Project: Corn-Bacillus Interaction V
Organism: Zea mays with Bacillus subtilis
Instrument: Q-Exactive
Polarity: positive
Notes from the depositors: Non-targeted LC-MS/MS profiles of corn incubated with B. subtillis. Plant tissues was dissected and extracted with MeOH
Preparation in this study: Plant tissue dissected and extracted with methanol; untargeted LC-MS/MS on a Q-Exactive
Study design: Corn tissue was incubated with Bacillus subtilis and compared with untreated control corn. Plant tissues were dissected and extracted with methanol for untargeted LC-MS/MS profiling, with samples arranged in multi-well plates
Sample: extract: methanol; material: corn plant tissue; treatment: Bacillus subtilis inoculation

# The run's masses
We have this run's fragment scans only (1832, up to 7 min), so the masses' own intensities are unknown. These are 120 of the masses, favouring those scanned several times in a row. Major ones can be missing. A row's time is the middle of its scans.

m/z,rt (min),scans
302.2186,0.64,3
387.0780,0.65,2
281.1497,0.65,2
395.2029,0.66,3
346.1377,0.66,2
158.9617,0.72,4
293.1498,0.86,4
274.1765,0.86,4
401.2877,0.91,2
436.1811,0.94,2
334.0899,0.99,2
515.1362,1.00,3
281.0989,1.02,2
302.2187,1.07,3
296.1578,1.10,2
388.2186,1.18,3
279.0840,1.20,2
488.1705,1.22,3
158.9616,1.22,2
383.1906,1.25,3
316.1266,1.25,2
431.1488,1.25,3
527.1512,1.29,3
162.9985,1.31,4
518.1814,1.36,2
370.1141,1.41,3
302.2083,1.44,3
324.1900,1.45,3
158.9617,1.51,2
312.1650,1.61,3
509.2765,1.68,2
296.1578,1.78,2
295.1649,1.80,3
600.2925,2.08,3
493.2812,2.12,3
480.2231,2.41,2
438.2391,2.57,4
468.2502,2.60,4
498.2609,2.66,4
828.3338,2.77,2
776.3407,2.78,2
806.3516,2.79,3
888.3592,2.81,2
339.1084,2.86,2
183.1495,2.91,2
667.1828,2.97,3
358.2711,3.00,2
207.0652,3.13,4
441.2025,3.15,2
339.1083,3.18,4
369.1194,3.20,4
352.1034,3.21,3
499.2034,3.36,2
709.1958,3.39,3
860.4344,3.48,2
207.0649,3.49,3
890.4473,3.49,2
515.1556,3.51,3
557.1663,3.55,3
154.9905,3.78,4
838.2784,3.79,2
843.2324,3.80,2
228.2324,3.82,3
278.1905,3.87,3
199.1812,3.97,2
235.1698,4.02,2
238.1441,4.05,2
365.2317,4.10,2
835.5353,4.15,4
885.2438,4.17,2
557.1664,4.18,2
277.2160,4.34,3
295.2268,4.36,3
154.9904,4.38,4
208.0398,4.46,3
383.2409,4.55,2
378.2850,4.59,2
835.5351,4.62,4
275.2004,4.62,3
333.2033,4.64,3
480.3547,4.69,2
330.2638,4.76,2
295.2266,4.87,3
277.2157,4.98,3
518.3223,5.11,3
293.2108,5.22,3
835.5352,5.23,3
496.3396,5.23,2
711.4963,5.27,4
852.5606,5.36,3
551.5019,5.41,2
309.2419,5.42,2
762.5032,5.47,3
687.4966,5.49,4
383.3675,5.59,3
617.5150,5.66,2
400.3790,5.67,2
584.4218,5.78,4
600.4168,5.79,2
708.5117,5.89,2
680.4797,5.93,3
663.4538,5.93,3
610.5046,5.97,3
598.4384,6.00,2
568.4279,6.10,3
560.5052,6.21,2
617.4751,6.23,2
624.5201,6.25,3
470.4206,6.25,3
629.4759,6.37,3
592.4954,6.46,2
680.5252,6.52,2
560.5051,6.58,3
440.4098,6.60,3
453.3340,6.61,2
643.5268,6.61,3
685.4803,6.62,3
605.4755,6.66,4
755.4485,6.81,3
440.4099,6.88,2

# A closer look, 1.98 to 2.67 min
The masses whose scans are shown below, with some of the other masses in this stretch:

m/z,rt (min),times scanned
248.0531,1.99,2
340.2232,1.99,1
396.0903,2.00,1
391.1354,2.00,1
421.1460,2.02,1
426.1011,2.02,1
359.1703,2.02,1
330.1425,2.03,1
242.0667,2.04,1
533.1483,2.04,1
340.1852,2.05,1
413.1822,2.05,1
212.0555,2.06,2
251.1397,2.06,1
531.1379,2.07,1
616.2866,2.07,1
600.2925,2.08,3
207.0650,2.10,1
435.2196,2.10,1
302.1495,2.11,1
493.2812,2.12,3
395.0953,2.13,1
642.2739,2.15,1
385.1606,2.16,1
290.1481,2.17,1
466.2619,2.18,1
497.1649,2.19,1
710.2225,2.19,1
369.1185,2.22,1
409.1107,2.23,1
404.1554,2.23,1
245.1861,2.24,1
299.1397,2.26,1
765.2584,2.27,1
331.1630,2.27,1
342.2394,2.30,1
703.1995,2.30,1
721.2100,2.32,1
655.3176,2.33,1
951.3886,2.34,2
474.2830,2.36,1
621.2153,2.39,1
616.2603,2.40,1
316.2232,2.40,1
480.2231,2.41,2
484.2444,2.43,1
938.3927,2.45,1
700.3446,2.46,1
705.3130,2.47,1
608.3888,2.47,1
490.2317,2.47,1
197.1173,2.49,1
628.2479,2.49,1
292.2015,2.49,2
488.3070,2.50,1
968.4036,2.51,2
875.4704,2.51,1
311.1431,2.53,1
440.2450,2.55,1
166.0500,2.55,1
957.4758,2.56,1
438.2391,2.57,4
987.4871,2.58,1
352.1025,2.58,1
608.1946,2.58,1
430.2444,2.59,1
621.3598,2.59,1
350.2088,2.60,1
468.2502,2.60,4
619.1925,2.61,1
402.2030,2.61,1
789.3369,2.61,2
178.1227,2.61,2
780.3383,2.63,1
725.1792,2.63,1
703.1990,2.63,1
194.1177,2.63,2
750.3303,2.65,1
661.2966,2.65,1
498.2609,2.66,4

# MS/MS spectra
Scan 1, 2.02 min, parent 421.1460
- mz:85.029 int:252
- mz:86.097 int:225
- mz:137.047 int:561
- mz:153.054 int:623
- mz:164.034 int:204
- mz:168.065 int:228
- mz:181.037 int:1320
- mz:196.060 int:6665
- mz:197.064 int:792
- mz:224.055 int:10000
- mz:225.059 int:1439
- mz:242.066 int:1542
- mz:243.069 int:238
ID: Likely COc1ccc2c(c1OC)OC(OC1OC(CO)C(O)C(O)C1O)C(=O)N2O or a close isomer (C16H21NO11, [M+NH4]+). Likely class: Organooxygen compounds.
Peaks:
  153.054 C8H9O3+
  181.037 C8H7NO4+•
  196.060 C9H10NO4+
  224.055 C10H10NO5+
  242.066 C10H12NO6+

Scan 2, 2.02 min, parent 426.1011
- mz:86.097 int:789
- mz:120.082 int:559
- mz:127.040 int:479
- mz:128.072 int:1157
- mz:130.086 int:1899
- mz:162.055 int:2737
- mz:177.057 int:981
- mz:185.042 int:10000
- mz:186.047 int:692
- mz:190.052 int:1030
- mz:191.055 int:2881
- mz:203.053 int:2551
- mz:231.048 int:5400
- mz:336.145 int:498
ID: Comes out with scan 1, and the two masses fit one molecule, C16H21NO11, as [M+NH4]+ there and [M+Na]+ here. That would make the ion C16H21NNaO11+.
Peaks:
  86.097 C5H12N+
  120.082 C8H10N+
  127.040 C6H7O3+
  130.086 C6H12NO2+
  162.055 C9H8NO2+
  185.042 C6H10NaO5+
  191.055 C7H11O6+
  203.053 C6H12NaO6+
  231.048 C7H12NaO7+
Candidates for C16H21NO11 [M+Na]+, with the chance of each:
  COc1ccc2c(c1OC)OC(OC1OC(CO)C(O)C(O)C1O)C(=O)N2O (0.46)
  COc1ccc2c(c1)OC(O)(C1(O)C(O)OC(CO)C(O)C1O)C(=O)N2OC (0.05)
  COc1cc2c(cc1OC)N(O)C(=O)C(OC1OC(CO)C(O)C(O)C1O)O2 (in silico) (0.04)
  COc1c(CO)ccc2c1OC(OC1OC(CO)C(O)C(O)C1O)C(=O)N2O (0.04)
  not listed (0.41)

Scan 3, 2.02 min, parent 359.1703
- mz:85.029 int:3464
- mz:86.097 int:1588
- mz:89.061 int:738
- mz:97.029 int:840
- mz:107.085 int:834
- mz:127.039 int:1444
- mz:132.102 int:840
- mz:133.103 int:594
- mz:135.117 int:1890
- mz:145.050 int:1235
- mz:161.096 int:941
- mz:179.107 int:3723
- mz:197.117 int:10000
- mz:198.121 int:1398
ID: Precursor loses C6H10O5 to 197.117, C6H12O6 to 179.107. Small ions: 135.117 C10H15+, 107.085 C8H11+, 89.061 C4H9O2+, 86.097 C5H12N+, 85.029 C4H5O2+. Commonly read as 86.097 (leucine or isoleucine immonium), though other structures fit.

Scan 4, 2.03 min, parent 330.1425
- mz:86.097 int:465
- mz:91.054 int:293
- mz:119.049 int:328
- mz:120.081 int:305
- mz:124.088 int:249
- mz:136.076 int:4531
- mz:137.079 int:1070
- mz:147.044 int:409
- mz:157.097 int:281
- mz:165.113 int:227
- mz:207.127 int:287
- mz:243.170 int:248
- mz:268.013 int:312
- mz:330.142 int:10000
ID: Formula candidates: C10H25N3O7P+ 0.13. Small ions: 120.081 C8H10N+, 91.054 C7H7+, 86.097 C5H12N+.

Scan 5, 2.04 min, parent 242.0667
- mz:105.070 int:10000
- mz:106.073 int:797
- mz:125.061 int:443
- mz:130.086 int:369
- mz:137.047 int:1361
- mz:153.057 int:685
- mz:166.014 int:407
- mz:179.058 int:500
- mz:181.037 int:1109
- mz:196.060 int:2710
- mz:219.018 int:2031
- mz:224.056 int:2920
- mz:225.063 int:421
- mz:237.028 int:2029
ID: Likely formula C10H11NO6 ([M+H]+, ion C10H12NO6+).
Peaks:
  105.070 C8H9+
  137.047 C7H7NO2+•
  166.014 C7H4NO4+ loss of C3H8O2
  181.037 C8H7NO4+•
  196.060 C9H10NO4+ loss of CH2O2
  224.056 C10H10NO5+ loss of H2O

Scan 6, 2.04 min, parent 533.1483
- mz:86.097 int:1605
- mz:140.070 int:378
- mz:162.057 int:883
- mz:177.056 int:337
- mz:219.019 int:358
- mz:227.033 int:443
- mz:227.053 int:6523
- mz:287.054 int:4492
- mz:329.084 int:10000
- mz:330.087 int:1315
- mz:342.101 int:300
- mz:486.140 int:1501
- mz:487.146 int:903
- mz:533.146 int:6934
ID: Formula candidates: C27H25N4O6S+ 0.14. Small ions: 86.097 C5H12N+. Commonly read as 86.097 (leucine or isoleucine immonium), though other structures fit.

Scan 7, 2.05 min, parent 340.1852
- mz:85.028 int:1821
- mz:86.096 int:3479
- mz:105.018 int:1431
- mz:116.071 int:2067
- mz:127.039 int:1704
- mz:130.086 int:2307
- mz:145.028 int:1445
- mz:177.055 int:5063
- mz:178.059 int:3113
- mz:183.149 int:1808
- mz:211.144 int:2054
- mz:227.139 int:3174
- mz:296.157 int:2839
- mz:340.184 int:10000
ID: Ion formula probably C14H27N3NaO5+. Another ion of the same compound would help confirm this.
Peaks:
  85.028 C4H5O2+
  86.096 C5H12N+
  105.018 C3H5O4+
  116.071 C5H10NO2+
  127.039 C6H7O3+
  130.086 C6H12NO2+
  145.028 C9H5O2+
  177.055 C10H9O3+
  178.059 C6H9N3NaO2+
  183.149 C10H19N2O+
  211.144 C11H19N2O2+
  227.139 C11H19N2O3+
  296.157 C12H23N3NaO4+ loss of C2H4O
  340.184 C14H27N3NaO5+ (precursor)

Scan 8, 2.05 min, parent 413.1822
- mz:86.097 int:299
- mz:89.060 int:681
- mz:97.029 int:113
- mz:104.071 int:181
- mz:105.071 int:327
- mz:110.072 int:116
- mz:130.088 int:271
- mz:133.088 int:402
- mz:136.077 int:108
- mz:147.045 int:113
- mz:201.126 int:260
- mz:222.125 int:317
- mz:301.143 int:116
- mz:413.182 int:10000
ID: Small ions: 136.077 C8H10NO+, 105.071 C8H9+, 104.071 C4H10NO2+, 97.029 C5H5O2+, 89.060 C4H9O2+, 86.097 C5H12N+. Commonly read as 136.077 (tyrosine immonium), 89.060 (polyethylene glycol unit), 86.097 (leucine or isoleucine immonium), though other structures fit.

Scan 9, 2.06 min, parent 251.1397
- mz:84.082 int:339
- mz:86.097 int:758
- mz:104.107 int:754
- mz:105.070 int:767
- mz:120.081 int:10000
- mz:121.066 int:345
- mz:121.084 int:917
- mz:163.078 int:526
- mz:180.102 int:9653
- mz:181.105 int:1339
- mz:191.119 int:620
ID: Tentatively COC(=O)C(Cc1ccccc1)NC(=O)C(C)N or a related isomer (C13H18N2O3, [M+H]+). Likely class: Carboxylic acids and derivatives.
Peaks:
  86.097 C5H12N+
  104.107 C5H14NO+
  105.070 C8H9+
  120.081 C8H10N+
  180.102 C10H14NO2+ loss of C3H5NO
  191.119 C11H15N2O+ loss of C2H4O2

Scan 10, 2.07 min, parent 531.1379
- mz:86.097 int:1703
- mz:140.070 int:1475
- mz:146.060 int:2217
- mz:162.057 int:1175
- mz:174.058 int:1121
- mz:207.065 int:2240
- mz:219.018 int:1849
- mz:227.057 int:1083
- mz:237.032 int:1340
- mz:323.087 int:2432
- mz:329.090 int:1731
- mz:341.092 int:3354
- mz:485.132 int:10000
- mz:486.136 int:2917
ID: Precursor loses CH2O2 to 485.132. Small ions: 86.097 C5H12N+. Commonly read as 86.097 (leucine or isoleucine immonium), though other structures fit.

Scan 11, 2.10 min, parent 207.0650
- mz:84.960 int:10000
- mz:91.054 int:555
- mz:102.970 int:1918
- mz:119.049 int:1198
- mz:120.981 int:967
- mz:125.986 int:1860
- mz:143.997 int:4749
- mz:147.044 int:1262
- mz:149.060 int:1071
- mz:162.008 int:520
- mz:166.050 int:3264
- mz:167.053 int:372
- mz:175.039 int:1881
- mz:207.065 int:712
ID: Likely calcium adduct ion: CaC5H15N2O4+.

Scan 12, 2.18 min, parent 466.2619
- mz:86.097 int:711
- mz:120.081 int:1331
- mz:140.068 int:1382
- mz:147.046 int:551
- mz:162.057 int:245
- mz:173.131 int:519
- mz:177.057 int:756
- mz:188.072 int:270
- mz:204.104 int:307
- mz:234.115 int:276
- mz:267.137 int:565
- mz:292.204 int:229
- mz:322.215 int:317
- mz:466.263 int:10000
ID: Ion formula probably C20H37N5NaO6+. Another ion of the same compound would help confirm this.
Peaks:
  86.097 C5H12N+
  120.081 C8H10N+
  140.068 C5H11NNaO2+
  177.057 C13H7N+•
  188.072 C11H10NO2+
  234.115 C16H14N2+•
  466.263 C20H37N5NaO6+ (precursor)

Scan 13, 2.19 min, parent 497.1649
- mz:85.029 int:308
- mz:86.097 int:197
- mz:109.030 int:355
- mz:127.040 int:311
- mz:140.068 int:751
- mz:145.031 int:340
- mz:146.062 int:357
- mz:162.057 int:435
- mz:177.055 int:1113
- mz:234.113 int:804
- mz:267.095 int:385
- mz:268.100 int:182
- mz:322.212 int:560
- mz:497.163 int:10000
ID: Small ions: 109.030 C6H5O2+, 86.097 C5H12N+, 85.029 C4H5O2+. Commonly read as 86.097 (leucine or isoleucine immonium), though other structures fit.

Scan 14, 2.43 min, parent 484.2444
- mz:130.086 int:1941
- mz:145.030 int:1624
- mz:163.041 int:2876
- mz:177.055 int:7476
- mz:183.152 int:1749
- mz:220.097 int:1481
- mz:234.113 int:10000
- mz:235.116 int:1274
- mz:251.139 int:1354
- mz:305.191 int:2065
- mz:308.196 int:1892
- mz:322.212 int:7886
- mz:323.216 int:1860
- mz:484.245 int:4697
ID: Ion formula C26H34N3O6+; adduct and structure open.
Peaks:
  130.086 C6H12NO2+
  177.055 C10H9O3+
  220.097 C12H14NO3+
  234.113 C13H16NO3+
  251.139 C13H19N2O3+
  305.191 C22H25O+
  308.196 C16H26N3O3+
  322.212 C17H28N3O3+
  484.245 C26H34N3O6+ (precursor)

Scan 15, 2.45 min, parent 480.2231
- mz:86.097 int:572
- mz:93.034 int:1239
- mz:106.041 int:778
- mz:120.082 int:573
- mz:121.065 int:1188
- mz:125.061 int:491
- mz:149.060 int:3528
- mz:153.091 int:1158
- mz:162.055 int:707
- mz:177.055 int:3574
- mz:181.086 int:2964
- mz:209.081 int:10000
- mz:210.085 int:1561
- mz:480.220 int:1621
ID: Likely formula C24H30O9 ([M+NH4]+, ion C24H34NO9+).
Peaks:
  93.034 C6H5O+
  121.065 C8H9O+
  149.060 C9H9O2+
  153.091 C9H13O2+
  162.055 C9H8NO2+
  177.055 C10H9O3+
  181.086 C10H13O3+
  209.081 C11H13O4+
  480.220 C24H34NO9+ (precursor)

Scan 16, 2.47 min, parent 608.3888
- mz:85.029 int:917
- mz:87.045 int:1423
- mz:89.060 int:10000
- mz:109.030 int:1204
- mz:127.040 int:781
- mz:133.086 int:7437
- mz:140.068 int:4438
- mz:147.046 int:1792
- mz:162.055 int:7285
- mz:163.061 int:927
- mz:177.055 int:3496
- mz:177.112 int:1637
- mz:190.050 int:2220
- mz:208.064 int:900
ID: Ion formula probably C26H58NO14+. A better scan would help confirm this.
Peaks:
  85.029 C4H5O2+
  87.045 C4H7O2+
  89.060 C4H9O2+
  109.030 C6H5O2+
  133.086 C6H13O3+
  162.055 C9H8NO2+
  177.055 C10H9O3+
  177.112 C8H17O4+
  190.050 C10H8NO3+

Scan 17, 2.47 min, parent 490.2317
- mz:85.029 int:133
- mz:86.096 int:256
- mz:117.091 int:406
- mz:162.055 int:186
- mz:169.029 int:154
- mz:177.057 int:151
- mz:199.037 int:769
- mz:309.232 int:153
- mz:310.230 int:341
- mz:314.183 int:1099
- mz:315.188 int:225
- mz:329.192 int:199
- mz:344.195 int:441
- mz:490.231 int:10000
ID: Likely formula C26H33N3O5 ([M+Na]+, ion C26H33N3NaO5+).
Peaks:
  85.029 C4H5O2+
  86.096 C5H12N+
  117.091 C6H13O2+
  162.055 C9H8NO2+
  177.057 C13H7N+•
  199.037 C10H8NaO3+
  314.183 C16H25N3NaO2+
  490.231 C26H33N3NaO5+ (precursor)
Candidates for C26H33N3O5 [M+Na]+, with the chance of each:
  COc1cc(C=CC(=O)N(CCCCN)CCCNC(=O)C=Cc2ccc(O)cc2)ccc1O (0.08)
  COc1cc(C=CC(=O)N(CCCN)CCCCNC(=O)C=Cc2ccc(O)cc2)ccc1O (0.06)
  COc1cc(C=CC(=O)N(CCCCNCCCN)C(=O)C=Cc2ccc(O)cc2)ccc1O (in silico) (0.05)
  COc1cc(C=CC(=O)NCCCCN(CCCN)C(=O)C=Cc2ccc(O)cc2)ccc1O (0.04)
  COc1cc(C=CC(=O)NCCCN(CCCCN)C(=O)C=Cc2ccc(O)cc2)ccc1O (0.04)
  not listed (0.73)

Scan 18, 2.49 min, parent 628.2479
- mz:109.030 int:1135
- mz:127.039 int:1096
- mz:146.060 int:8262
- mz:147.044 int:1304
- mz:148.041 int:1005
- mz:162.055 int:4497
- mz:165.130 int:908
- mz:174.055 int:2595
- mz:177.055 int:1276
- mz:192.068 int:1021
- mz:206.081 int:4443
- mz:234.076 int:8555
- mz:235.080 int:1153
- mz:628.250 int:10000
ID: Small ions: 109.030 C6H5O2+.

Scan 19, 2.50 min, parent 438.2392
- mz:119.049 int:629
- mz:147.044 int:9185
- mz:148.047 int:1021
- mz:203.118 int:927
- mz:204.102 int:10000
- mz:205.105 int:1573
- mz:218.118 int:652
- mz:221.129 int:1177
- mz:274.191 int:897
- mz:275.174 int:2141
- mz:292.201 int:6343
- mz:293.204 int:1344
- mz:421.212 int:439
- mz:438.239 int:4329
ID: Level 2: Dicoumaroyl Spermidine | C25H31N3O4 | [M+H]+ | O=C(C=Cc1ccc(O)cc1)NCCCCNCCCNC(=O)C=Cc1ccc(O)cc1. Compound class: Benzenoids > Benzene and substituted derivatives.
Peaks:
  119.049 C8H7O+ (*C=Cc1ccc(O)cc1)
  147.044 C9H7O2+ coumaroyl acylium
  203.118 C12H15N2O+
  204.102 C12H14NO2+ (*CCCNC(=O)C=Cc1ccc(O)cc1)
  221.129 C12H17N2O2+ (*NCCCNC(=O)C=Cc1ccc(O)cc1)
  274.191 C16H24N3O+
  275.174 C16H23N2O2+
  292.201 C16H26N3O2+
  421.212 C25H29N2O4+ loss of NH3
  438.239 C25H32N3O4+ (precursor)

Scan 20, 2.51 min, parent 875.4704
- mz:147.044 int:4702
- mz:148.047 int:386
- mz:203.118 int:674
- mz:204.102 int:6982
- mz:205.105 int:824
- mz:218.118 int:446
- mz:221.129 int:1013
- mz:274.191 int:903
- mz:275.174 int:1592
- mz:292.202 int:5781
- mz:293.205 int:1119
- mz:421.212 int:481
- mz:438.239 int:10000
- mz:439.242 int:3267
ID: Comes out with scan 19, and together they fit one molecule, C25H31N3O4, as [M+H]+ there and [2M+H]+ here. So this ion is probably C50H63N6O8+.
Peaks:
  147.044 C9H7O2+
  203.118 C12H15N2O+
  204.102 C12H14NO2+
  218.118 C13H16NO2+
  221.129 C12H17N2O2+
  274.191 C16H24N3O+
  292.202 C16H26N3O2+
  438.239 C25H32N3O4+

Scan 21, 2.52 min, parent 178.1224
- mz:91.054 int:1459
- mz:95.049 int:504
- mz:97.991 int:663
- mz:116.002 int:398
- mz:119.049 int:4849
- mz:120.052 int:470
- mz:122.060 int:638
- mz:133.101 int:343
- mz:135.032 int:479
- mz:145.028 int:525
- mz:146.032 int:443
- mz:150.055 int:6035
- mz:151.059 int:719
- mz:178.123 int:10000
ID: Ion formula C11H16NO+; adduct and structure open.

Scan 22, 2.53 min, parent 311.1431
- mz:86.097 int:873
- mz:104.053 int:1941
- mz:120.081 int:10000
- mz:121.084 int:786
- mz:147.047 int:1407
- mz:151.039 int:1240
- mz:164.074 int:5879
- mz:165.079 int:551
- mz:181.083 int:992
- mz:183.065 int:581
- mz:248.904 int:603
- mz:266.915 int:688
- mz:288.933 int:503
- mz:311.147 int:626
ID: Likely COC(=O)C(CCSC)NC(=O)C(N)Cc1ccccc1 or a close isomer (C15H22N2O3S, [M+H]+). Likely class: Carboxylic acids and derivatives.
Peaks:
  86.097 C5H12N+
  104.053 C4H10NS+
  120.081 C8H10N+
  147.047 C6H11O2S+
  151.039 C8H7O3+
  164.074 C6H14NO2S+

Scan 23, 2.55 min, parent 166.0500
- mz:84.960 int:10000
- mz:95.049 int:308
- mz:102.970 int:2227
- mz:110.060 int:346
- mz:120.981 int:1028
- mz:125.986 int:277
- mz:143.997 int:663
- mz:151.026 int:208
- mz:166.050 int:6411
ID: Likely calcium adduct ion: CaC2H12N3O3+.

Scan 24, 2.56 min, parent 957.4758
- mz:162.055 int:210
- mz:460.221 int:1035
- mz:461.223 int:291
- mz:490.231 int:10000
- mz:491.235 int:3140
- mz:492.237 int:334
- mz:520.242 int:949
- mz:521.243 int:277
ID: Tentatively COc1cc(C=CC(=O)NCCCCN(CCCN)C(=O)C=Cc2ccc(O)cc2)ccc1O or a related isomer (C26H33N3O5, [2M+Na]+). Likely class: Cinnamic acids and derivatives. Another ion of the same compound would help confirm this.

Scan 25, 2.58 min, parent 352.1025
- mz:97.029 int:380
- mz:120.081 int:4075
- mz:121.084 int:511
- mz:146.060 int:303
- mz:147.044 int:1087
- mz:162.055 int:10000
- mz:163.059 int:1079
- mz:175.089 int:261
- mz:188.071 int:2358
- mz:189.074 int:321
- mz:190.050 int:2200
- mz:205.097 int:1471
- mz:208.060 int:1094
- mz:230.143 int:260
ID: Ion formula C16H18NO8+; adduct and structure open. A better scan would help confirm this.
Peaks:
  120.081 C8H10N+
  147.044 C9H7O2+
  162.055 C9H8NO2+
  188.071 C11H10NO2+
  190.050 C10H8NO3+
  208.060 C10H10NO4+

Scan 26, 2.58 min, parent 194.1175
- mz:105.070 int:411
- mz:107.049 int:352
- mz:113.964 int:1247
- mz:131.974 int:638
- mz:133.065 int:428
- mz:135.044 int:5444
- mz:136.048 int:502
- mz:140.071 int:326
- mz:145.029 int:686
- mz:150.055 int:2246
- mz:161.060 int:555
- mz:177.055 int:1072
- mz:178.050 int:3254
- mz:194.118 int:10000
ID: Likely formula C11H15NO2 ([M+H]+, ion C11H16NO2+).
Peaks:
  105.070 C8H9+ loss of C3H7NO2
  107.049 C7H7O+ loss of C4H9NO
  133.065 C9H9O+ loss of C2H7NO
  135.044 C8H7O2+ loss of C3H9N
  140.071 C7H10NO2+ loss of C4H6
  150.055 C8H8NO2+ loss of C3H8
  194.118 C11H16NO2+ (precursor)

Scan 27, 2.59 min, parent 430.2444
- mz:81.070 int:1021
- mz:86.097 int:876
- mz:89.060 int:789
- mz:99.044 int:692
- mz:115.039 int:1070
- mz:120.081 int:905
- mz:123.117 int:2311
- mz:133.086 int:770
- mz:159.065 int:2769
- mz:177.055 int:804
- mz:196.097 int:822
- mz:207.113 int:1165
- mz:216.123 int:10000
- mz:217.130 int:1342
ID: Formula candidates: C21H36NO8+ 0.42. Small ions: 123.117 C9H15+, 120.081 C8H10N+, 115.039 C5H7O3+, 89.060 C4H9O2+, 86.097 C5H12N+, 81.070 C6H9+.

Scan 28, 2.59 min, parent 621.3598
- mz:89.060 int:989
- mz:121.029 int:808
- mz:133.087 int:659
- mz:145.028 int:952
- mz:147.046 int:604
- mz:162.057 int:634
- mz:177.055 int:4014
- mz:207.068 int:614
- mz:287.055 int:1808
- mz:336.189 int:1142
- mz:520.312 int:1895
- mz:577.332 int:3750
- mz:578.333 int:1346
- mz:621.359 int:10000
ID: Small ions: 89.060 C4H9O2+. Commonly read as 89.060 (polyethylene glycol unit), though other structures fit.

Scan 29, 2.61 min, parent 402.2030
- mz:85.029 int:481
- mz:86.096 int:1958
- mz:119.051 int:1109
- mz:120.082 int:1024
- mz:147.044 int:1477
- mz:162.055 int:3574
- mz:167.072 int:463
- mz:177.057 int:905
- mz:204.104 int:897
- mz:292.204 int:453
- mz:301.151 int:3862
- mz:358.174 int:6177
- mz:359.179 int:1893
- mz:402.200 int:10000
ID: Small ions: 86.096 C5H12N+, 85.029 C4H5O2+. Commonly read as 86.096 (leucine or isoleucine immonium), though other structures fit.

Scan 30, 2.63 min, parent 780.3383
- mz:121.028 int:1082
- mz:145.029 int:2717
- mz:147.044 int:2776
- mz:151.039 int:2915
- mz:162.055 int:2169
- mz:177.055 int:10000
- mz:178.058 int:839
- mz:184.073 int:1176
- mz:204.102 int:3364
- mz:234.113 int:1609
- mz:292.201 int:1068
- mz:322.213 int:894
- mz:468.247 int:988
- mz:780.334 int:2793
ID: Ion formula probably C40H50N3O13+.
Peaks:
  121.028 C7H5O2+
  145.029 C9H5O2+
  147.044 C9H7O2+
  151.039 C8H7O3+
  162.055 C9H8NO2+
  177.055 C10H9O3+
  204.102 C12H14NO2+
  234.113 C13H16NO3+
  292.201 C16H26N3O2+
  322.213 C17H28N3O3+
  780.334 C40H50N3O13+ (precursor)

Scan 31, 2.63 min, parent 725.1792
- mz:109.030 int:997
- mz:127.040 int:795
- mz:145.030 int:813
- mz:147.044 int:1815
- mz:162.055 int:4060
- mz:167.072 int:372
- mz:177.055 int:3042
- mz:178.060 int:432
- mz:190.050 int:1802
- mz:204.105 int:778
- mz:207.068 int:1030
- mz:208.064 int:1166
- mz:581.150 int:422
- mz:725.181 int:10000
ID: Small ions: 109.030 C6H5O2+.

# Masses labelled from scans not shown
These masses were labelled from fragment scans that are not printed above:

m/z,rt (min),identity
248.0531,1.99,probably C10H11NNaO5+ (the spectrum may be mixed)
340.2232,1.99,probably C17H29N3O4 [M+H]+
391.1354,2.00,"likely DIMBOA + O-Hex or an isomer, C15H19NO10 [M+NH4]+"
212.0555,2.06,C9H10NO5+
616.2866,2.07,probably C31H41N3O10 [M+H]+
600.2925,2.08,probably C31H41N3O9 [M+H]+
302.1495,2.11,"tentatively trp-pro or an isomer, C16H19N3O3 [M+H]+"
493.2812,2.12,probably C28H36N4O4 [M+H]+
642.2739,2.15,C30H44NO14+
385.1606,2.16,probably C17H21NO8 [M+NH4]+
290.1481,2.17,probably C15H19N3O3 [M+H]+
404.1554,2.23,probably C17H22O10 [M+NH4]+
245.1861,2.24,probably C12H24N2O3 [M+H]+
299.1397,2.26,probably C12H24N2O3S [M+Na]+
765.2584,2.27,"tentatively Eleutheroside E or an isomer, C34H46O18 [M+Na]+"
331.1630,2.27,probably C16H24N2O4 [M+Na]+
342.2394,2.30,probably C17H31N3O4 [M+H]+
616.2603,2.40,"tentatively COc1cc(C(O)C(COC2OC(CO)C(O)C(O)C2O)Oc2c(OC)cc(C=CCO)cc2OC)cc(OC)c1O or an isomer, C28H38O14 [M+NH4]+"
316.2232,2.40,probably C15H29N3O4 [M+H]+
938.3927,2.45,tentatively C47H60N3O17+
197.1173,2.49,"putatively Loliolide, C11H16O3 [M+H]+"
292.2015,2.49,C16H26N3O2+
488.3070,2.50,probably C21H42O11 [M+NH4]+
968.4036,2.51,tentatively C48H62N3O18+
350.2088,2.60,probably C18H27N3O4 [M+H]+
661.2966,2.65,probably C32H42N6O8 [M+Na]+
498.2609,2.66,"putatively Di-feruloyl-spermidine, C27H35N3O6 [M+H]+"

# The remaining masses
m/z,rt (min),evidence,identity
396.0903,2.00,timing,probably [M+Na]+ of the molecule that gives 391.1354 (likely DIMBOA + O-Hex or an isomer)
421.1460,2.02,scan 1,"likely COc1ccc2c(c1OC)OC(OC1OC(CO)C(O)C(O)C1O)C(=O)N2O or an isomer, C16H21NO11 [M+NH4]+"
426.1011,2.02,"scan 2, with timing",probably [M+Na]+ of the molecule that gives 421.1460 (C16H21NO11)
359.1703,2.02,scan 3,unknown
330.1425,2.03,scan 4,unknown
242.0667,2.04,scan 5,probably C10H11NO6 [M+H]+
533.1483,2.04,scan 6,unknown
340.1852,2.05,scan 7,tentatively C14H27N3NaO5+
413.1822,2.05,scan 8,unknown
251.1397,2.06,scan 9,"tentatively COC(=O)C(Cc1ccccc1)NC(=O)C(C)N or an isomer, C13H18N2O3 [M+H]+"
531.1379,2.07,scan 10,unknown
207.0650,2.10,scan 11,probably a calcium adduct ion
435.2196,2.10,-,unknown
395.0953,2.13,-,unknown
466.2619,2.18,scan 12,tentatively C20H37N5NaO6+
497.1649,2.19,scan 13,unknown
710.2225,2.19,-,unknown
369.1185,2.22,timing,probably [M+H-H2O]+ of the molecule that gives 404.1554 (C17H22O10)
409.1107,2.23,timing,probably [M+Na]+ of the molecule that gives 404.1554 (C17H22O10)
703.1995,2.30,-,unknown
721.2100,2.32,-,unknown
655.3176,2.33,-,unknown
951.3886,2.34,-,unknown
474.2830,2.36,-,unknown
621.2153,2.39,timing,probably [M+Na]+ of the molecule that gives 616.2603 (C28H38O14)
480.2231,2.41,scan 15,probably C24H30O9 [M+NH4]+
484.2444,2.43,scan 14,C26H34N3O6+
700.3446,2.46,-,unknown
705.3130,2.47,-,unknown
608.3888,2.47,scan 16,tentatively C26H58NO14+
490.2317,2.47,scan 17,probably C26H33N3O5 [M+Na]+
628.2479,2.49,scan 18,unknown
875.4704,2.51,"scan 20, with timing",probably [2M+H]+ of the molecule that gives 438.2391 (putatively Dicoumaroyl Spermidine)
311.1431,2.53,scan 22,"likely COC(=O)C(CCSC)NC(=O)C(N)Cc1ccccc1 or an isomer, C15H22N2O3S [M+H]+"
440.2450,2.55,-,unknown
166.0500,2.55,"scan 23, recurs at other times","probably a calcium adduct ion (perhaps background, or a peak's tail)"
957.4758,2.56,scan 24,"tentatively COc1cc(C=CC(=O)NCCCCN(CCCN)C(=O)C=Cc2ccc(O)cc2)ccc1O or an isomer, C26H33N3O5 [2M+Na]+"
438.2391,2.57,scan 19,"putatively Dicoumaroyl Spermidine, C25H31N3O4 [M+H]+"
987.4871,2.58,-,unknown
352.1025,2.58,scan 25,probably C16H18NO8+
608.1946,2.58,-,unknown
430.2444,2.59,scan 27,unknown
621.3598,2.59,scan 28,unknown
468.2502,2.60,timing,probably [M+H]+ of the molecule that gives 957.4758 (C26H33N3O5)
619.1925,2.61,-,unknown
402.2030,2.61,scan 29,unknown
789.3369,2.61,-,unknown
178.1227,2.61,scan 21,probably C11H16NO+
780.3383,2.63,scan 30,tentatively C40H50N3O13+
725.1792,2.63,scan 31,unknown
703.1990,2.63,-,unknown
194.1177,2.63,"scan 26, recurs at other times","probably C11H15NO2 [M+H]+ (perhaps background, or a peak's tail)"
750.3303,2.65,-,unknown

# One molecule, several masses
- At 2.00 min, 2 masses probably come from one molecule, likely DIMBOA + O-Hex or an isomer (C15H19NO10): 391.1354 [M+NH4]+ and 396.0903 [M+Na]+.
- At 2.02 min, 2 masses probably come from one molecule, likely COc1ccc2c(c1OC)OC(OC1OC(CO)C(O)C(O)C1O)C(=O)N2O or an isomer (C16H21NO11): 421.1460 [M+NH4]+ and 426.1011 [M+Na]+.
- At 2.23 min, 3 masses probably come from one molecule, C17H22O10: 404.1554 [M+NH4]+, 409.1107 [M+Na]+ and 369.1185 [M+H-H2O]+.
- At 2.40 min, 2 masses probably come from one molecule, tentatively COc1cc(C(O)C(COC2OC(CO)C(O)C(O)C2O)Oc2c(OC)cc(C=CCO)cc2OC)cc(OC)c1O or an isomer (C28H38O14): 616.2603 [M+NH4]+ and 621.2153 [M+Na]+.
- At 2.56 min, 2 masses probably come from one molecule, tentatively COc1cc(C=CC(=O)NCCCCN(CCCN)C(=O)C=Cc2ccc(O)cc2)ccc1O or an isomer (C26H33N3O5): 957.4758 [2M+Na]+ and 468.2502 [M+H]+.
- At 2.57 min, 2 masses probably come from one molecule, putatively Dicoumaroyl Spermidine (C25H31N3O4): 438.2391 [M+H]+ and 875.4704 [2M+H]+.